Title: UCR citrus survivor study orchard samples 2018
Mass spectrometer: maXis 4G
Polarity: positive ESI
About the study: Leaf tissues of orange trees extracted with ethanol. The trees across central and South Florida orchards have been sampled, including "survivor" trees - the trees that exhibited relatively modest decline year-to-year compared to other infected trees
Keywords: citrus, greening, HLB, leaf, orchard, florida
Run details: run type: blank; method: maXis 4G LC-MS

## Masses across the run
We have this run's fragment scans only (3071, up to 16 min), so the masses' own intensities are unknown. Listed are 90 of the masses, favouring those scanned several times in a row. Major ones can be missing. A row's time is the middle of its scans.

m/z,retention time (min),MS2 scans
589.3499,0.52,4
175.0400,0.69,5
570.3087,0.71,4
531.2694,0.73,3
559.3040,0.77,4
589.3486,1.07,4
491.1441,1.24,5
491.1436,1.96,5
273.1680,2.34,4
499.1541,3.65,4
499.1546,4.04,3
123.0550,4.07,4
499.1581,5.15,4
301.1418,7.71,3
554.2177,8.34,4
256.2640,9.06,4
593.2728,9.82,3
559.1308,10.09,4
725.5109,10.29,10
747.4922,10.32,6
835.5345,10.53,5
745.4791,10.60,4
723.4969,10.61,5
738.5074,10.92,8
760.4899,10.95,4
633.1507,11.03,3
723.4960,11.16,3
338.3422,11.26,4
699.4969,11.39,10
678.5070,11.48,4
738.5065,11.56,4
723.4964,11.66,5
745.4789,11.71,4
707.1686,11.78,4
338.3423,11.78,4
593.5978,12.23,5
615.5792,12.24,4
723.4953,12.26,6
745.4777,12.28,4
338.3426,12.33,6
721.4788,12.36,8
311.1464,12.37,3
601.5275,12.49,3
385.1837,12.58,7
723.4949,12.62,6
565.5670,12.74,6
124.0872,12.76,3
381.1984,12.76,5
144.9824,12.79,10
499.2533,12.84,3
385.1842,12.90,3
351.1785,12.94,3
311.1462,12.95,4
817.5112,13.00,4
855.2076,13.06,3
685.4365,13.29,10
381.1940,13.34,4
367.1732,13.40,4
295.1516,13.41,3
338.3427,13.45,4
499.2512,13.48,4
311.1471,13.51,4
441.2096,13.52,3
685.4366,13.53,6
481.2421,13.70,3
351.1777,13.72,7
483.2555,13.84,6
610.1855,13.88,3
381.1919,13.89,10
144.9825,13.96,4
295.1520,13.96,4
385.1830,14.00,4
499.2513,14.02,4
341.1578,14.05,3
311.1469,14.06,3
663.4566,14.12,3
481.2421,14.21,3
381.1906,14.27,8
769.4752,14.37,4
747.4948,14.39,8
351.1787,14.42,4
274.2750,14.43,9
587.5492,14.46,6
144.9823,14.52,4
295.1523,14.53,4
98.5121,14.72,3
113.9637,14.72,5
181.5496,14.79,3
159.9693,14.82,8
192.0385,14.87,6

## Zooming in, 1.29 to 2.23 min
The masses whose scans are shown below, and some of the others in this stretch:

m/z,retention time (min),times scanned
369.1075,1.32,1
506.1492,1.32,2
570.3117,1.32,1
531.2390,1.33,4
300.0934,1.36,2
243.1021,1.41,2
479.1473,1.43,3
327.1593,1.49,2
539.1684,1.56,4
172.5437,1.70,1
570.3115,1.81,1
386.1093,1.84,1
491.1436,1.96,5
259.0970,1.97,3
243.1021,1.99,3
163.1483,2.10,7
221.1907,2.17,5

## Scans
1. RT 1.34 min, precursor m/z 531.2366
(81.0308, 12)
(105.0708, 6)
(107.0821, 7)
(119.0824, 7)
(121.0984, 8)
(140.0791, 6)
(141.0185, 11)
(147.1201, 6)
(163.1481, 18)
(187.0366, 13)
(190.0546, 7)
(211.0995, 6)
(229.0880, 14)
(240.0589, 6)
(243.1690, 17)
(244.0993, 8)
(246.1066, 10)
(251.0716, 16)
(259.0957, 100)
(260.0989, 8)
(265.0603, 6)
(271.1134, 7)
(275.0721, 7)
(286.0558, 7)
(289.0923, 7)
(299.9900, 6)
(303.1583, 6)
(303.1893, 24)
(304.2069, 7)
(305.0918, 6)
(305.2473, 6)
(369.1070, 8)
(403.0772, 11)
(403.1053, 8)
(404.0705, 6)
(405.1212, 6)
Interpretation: Small ions: 163.1481 C12H19+, 105.0708 C8H9+. No formula scored well. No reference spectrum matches.

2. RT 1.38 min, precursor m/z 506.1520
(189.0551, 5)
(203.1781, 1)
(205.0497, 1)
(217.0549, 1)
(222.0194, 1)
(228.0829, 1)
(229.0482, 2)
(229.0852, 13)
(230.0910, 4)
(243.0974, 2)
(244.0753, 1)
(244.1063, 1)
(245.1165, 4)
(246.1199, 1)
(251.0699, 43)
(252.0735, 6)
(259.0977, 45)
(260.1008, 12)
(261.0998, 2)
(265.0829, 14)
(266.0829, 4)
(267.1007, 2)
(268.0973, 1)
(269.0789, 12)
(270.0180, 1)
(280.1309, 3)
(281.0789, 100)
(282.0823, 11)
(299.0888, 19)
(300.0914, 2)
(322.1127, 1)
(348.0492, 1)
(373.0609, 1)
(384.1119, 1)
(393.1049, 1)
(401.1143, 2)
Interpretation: No formula scored well. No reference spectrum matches.

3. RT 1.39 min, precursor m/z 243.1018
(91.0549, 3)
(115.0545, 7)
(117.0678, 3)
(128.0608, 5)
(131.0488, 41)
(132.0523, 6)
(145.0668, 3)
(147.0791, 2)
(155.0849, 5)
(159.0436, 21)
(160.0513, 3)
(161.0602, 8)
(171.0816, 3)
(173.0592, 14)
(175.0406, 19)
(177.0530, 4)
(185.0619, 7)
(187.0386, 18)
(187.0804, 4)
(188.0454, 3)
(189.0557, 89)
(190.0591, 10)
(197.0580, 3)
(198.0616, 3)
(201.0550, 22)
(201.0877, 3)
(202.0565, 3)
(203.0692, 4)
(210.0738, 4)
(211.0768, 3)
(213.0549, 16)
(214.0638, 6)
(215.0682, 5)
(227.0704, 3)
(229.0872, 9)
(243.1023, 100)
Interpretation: The ion is C15H15O3+. Class: Coumarins and derivatives.
Assigned peaks: 115.0545 = C9H7+; 131.0488 = C9H7O+; 155.0849 = C12H11+ (C3H4O3 lost); 159.0436 = C10H7O2+ (C5H8O lost); 161.0602 = C10H9O2+ (C5H6O lost); 173.0592 = C11H9O2+ (C4H6O lost); 187.0386 = C11H7O3+ (C4H8 lost); 189.0557 = C11H9O3+ (C4H6 lost); 201.0550 = C12H9O3+ (C3H6 lost); 213.0549 = C13H9O3+ (C2H6 lost); 229.0872 = C14H13O3+ (CH2 lost); 243.1023 = C15H15O3+ (precursor)

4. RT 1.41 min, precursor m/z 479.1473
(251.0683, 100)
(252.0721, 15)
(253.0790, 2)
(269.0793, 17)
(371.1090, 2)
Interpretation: The ion is C28H24NaO6+. Class: Coumarins and derivatives.
Assigned peaks: 251.0683 = C14H12NaO3+; 269.0793 = C14H14NaO4+

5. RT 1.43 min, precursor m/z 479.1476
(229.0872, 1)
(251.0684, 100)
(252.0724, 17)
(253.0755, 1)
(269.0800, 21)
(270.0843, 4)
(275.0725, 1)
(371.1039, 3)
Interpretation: The ion is C28H24NaO6+. Class: Coumarins and derivatives.
Assigned peaks: 251.0684 = C14H12NaO3+

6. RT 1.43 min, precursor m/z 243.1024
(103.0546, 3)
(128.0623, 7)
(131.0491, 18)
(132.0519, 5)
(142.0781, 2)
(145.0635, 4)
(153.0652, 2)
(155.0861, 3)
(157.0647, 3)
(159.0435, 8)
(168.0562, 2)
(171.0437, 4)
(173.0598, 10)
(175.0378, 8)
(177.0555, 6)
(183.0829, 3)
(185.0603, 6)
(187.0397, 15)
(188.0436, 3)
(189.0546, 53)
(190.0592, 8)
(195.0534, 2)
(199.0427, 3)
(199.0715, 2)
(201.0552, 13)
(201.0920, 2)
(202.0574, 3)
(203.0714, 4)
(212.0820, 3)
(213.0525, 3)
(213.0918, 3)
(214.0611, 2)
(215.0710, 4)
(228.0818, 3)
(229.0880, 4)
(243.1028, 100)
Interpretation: The ion is C15H15O3+. Class: Coumarins and derivatives.
Assigned peaks: 103.0546 = C8H7+; 128.0623 = C10H8+•; 131.0491 = C9H7O+; 155.0861 = C12H11+ (C3H4O3 lost); 157.0647 = C11H9O+ (C4H6O2 lost); 159.0435 = C10H7O2+ (C5H8O lost); 171.0437 = C11H7O2+ (C4H8O lost); 173.0598 = C11H9O2+ (C4H6O lost); 177.0555 = C10H9O3+ (C5H6 lost); 185.0603 = C12H9O2+ (C3H6O lost); 187.0397 = C11H7O3+ (C4H8 lost); 189.0546 = C11H9O3+ (C4H6 lost); 201.0552 = C12H9O3+ (C3H6 lost); 201.0920 = C13H13O2+ (C2H2O lost); 203.0714 = C12H11O3+ (C3H4 lost); 213.0918 = C14H13O2+ (CH2O lost); 215.0710 = C13H11O3+ (C2H4 lost); 243.1028 = C15H15O3+ (precursor)

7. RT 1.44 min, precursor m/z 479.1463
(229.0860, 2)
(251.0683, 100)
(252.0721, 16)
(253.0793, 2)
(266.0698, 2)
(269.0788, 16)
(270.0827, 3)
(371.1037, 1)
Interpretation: The ion is C28H24NaO6+. Class: Coumarins and derivatives.
Assigned peaks: 251.0683 = C14H12NaO3+; 269.0788 = C14H14NaO4+

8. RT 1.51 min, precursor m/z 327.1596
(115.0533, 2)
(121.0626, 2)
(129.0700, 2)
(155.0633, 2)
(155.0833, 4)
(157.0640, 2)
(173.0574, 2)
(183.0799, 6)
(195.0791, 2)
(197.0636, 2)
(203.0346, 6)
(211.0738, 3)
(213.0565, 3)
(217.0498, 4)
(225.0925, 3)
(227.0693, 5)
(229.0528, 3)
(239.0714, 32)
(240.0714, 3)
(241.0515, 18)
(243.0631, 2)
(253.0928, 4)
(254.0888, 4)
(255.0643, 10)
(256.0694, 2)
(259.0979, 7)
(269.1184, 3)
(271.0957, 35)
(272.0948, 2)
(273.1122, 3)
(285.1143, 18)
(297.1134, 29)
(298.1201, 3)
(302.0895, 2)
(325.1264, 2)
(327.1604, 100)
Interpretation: Likely formula C20H22O4 ([M+H]+, ion C20H23O4+).
Candidates for C20H22O4 [M+H]+, with the chance of each: Dentatin, C=CC(C)(C)c1c2c(c(OC)c3ccc(=O)oc13)C=CC(C)(C)O2: 0.29; C=CC(C)(C)c1c(OC)c2c(c3ccc(=O)oc13)OC(C)(C)C=C2: 0.17; not listed: 0.54
Assigned peaks: 129.0700 = C10H9+; 183.0799 = C13H11O+; 203.0346 = C11H7O4+; 217.0498 = C12H9O4+; 225.0925 = C15H13O2+; 227.0693 = C14H11O3+; 239.0714 = C15H11O3+ (C5H12O lost); 255.0643 = C15H11O4+ (C5H12 lost); 259.0979 = C15H15O4+ (C5H8 lost); 269.1184 = C17H17O3+ (C3H6O lost); 271.0957 = C16H15O4+ (C4H8 lost); 273.1122 = C16H17O4+ (C4H6 lost); 297.1134 = C18H17O4+ (C2H6 lost); 327.1604 = C20H23O4+ (precursor)

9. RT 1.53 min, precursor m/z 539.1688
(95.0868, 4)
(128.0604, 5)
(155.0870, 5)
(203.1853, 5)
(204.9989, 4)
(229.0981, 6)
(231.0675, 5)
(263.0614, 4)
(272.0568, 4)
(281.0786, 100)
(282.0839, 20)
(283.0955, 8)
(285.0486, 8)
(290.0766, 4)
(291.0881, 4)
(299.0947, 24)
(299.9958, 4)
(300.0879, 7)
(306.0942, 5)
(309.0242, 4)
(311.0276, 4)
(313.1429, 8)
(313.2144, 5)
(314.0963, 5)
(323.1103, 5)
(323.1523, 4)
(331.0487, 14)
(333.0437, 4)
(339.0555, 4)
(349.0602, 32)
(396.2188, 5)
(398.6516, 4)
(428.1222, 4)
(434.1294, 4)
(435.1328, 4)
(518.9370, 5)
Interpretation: The ion is C30H28NaO8+.
Assigned peaks: 204.9989 = C6H5O8+; 281.0786 = C15H14NaO4+; 291.0881 = C15H15O6+; 323.1103 = C14H20NaO7+

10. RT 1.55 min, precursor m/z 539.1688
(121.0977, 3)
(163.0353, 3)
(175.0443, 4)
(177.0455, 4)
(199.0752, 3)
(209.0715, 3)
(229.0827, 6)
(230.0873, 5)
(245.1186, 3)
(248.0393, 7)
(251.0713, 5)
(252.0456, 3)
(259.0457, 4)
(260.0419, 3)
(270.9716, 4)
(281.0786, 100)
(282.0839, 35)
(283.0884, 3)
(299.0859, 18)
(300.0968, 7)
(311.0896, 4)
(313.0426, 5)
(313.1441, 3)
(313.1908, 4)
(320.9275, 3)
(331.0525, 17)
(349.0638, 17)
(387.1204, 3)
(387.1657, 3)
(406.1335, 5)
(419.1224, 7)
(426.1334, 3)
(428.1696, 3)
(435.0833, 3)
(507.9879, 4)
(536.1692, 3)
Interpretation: The ion is C30H28NaO8+.
Assigned peaks: 229.0827 = C12H14NaO3+; 251.0713 = C16H11O3+; 259.0457 = C10H11O8+; 281.0786 = C15H14NaO4+; 311.0896 = C16H16NaO5+

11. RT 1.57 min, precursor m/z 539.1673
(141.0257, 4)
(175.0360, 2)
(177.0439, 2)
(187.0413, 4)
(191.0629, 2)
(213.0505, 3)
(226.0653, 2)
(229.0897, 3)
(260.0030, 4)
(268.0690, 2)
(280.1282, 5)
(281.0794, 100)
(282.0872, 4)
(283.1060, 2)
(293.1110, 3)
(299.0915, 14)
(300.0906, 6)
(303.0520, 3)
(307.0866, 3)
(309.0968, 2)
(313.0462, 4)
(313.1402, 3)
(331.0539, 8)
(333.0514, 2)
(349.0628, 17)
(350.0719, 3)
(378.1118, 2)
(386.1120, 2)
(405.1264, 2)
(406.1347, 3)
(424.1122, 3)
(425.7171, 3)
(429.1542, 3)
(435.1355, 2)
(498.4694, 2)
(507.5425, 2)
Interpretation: The ion is C30H28NaO8+.
Assigned peaks: 281.0794 = C15H14NaO4+; 299.0915 = C17H15O5+

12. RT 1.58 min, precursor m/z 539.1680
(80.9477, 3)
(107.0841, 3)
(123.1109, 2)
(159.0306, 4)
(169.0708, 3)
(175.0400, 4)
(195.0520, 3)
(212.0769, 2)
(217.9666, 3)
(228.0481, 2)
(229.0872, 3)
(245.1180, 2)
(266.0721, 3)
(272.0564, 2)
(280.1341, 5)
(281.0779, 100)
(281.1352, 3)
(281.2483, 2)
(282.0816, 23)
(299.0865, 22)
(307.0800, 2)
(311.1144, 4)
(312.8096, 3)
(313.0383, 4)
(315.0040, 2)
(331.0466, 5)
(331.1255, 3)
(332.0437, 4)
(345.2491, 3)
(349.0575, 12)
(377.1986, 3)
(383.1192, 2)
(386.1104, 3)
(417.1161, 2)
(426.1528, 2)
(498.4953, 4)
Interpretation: The ion is C30H28NaO8+.
Assigned peaks: 281.0779 = C15H14NaO4+; 331.0466 = C16H11O8+

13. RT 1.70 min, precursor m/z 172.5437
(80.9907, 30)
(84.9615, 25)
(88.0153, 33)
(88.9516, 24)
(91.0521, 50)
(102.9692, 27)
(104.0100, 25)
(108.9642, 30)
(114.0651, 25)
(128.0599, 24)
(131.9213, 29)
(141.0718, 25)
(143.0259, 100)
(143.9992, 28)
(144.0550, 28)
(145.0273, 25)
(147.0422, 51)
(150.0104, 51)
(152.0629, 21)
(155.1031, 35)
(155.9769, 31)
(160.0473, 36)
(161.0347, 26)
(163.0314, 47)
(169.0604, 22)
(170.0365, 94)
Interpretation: No formula scored well. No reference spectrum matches.

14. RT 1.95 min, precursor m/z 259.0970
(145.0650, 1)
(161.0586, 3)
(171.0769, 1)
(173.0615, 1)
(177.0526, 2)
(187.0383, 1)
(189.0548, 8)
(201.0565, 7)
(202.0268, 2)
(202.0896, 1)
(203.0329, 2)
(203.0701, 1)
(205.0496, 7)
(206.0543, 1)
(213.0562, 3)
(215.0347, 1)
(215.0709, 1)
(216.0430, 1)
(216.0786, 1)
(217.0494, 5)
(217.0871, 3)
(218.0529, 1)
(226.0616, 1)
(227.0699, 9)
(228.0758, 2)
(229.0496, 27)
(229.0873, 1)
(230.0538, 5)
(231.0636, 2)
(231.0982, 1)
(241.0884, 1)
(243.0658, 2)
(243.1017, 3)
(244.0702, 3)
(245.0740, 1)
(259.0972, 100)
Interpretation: The ion is C15H15O4+. Class: Coumarins and derivatives.
Assigned peaks: 189.0548 = C11H9O3+ (C4H6O lost); 203.0701 = C12H11O3+ (C3H4O lost); 205.0496 = C11H9O4+ (C4H6 lost); 217.0494 = C12H9O4+ (C3H6 lost); 217.0871 = C13H13O3+ (C2H2O lost); 227.0699 = C14H11O3+ (CH4O lost); 229.0496 = C13H9O4+ (C2H6 lost); 229.0873 = C14H13O3+ (CH2O lost); 243.0658 = C14H11O4+ (CH4 lost); 259.0972 = C15H15O4+ (precursor)

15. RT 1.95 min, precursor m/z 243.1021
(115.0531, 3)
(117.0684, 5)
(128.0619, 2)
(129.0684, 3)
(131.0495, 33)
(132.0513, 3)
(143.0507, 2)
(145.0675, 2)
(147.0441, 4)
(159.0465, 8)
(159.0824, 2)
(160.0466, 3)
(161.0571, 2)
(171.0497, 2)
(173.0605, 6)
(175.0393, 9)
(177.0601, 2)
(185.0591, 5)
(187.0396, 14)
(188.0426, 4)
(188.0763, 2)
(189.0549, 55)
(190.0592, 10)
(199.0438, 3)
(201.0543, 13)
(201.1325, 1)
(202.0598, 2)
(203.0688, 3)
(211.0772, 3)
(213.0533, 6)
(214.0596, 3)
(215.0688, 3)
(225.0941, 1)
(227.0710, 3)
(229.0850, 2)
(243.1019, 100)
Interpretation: The ion is C15H15O3+. Class: Coumarins and derivatives.
Assigned peaks: 131.0495 = C9H7O+; 147.0441 = C9H7O2+ (C6H8O lost); 173.0605 = C11H9O2+ (C4H6O lost); 175.0393 = C10H7O3+ (C5H8 lost); 185.0591 = C12H9O2+ (C3H6O lost); 187.0396 = C11H7O3+ (C4H8 lost); 189.0549 = C11H9O3+ (C4H6 lost); 201.0543 = C12H9O3+ (C3H6 lost); 227.0710 = C14H11O3+ (CH4 lost); 243.1019 = C15H15O3+ (precursor)

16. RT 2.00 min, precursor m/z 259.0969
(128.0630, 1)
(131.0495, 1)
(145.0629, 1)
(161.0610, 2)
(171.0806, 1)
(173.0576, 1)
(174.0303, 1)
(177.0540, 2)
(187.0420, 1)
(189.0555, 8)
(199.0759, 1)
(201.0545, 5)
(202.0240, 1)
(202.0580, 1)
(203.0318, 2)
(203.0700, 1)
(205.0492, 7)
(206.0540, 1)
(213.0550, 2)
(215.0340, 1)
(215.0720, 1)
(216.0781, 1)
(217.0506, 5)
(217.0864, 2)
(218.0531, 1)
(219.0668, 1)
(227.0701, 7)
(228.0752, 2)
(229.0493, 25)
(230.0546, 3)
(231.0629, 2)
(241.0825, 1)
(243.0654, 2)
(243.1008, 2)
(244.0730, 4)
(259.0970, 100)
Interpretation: The ion is C15H15O4+. Class: Coumarins and derivatives.
Assigned peaks: 131.0495 = C9H7O+; 171.0806 = C12H11O+ (C3H4O3 lost); 177.0540 = C10H9O3+ (C5H6O lost); 189.0555 = C11H9O3+ (C4H6O lost); 201.0545 = C12H9O3+ (C3H6O lost); 205.0492 = C11H9O4+ (C4H6 lost); 213.0550 = C13H9O3+ (C2H6O lost); 215.0340 = C12H7O4+ (C3H8 lost); 217.0506 = C12H9O4+ (C3H6 lost); 217.0864 = C13H13O3+ (C2H2O lost); 227.0701 = C14H11O3+ (CH4O lost); 229.0493 = C13H9O4+ (C2H6 lost); 243.0654 = C14H11O4+ (CH4 lost); 244.0730 = C14H12O4+•; 259.0970 = C15H15O4+ (precursor)

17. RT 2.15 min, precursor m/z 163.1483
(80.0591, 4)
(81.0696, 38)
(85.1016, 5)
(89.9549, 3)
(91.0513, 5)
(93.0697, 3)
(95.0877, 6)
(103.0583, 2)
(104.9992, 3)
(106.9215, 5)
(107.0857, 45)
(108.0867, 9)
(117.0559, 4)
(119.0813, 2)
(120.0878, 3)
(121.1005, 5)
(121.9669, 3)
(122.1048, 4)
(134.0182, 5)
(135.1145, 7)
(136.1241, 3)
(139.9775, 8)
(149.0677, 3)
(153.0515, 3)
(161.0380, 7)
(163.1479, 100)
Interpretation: The ion is C12H19+.
Assigned peaks: 81.0696 = C6H9+ (C6H10 lost); 85.1016 = C6H13+ (C6H6 lost); 93.0697 = C7H9+ (C5H10 lost); 107.0857 = C8H11+ (C4H8 lost); 121.1005 = C9H13+ (C3H6 lost); 163.1479 = C12H19+ (precursor)

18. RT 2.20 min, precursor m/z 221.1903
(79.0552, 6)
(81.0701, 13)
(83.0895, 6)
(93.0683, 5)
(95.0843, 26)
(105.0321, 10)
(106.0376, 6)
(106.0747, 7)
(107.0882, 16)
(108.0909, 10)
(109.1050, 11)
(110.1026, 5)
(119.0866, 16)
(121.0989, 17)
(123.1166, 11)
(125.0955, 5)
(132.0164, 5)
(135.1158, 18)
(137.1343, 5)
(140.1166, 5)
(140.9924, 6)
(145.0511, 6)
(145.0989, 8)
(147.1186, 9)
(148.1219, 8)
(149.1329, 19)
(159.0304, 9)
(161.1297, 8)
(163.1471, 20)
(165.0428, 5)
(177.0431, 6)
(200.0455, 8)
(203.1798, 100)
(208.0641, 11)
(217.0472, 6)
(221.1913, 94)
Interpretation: The ion is C15H25O+.
Assigned peaks: 79.0552 = C6H7+; 81.0701 = C6H9+; 119.0866 = C9H11+; 123.1166 = C9H15+ (C6H10O lost); 125.0955 = C8H13O+ (C7H12 lost); 149.1329 = C11H17+ (C4H8O lost); 203.1798 = C15H23+ (H2O lost); 221.1913 = C15H25O+ (precursor)

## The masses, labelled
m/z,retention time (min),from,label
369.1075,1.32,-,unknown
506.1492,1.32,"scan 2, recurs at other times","unknown (perhaps background, or a peak's tail)"
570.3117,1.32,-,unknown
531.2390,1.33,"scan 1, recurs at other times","unknown (perhaps background, or a peak's tail)"
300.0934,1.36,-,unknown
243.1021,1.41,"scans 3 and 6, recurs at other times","C15H15O3+ (perhaps background, or a peak's tail)"
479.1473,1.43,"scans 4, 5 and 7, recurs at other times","C28H24NaO6+ (perhaps background, or a peak's tail)"
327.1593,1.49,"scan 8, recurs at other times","probably C20H22O4 [M+H]+ (perhaps background, or a peak's tail)"
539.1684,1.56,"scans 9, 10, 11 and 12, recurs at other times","C30H28NaO8+ (perhaps background, or a peak's tail)"
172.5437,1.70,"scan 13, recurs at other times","unknown (perhaps background, or a peak's tail)"
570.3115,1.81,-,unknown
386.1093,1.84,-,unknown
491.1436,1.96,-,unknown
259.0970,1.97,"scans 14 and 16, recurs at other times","C15H15O4+ (perhaps background, or a peak's tail)"
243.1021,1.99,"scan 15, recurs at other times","C15H15O3+ (perhaps background, or a peak's tail)"
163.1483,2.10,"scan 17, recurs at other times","C12H19+ (perhaps background, or a peak's tail)"
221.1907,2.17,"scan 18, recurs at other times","C15H25O+ (perhaps background, or a peak's tail)"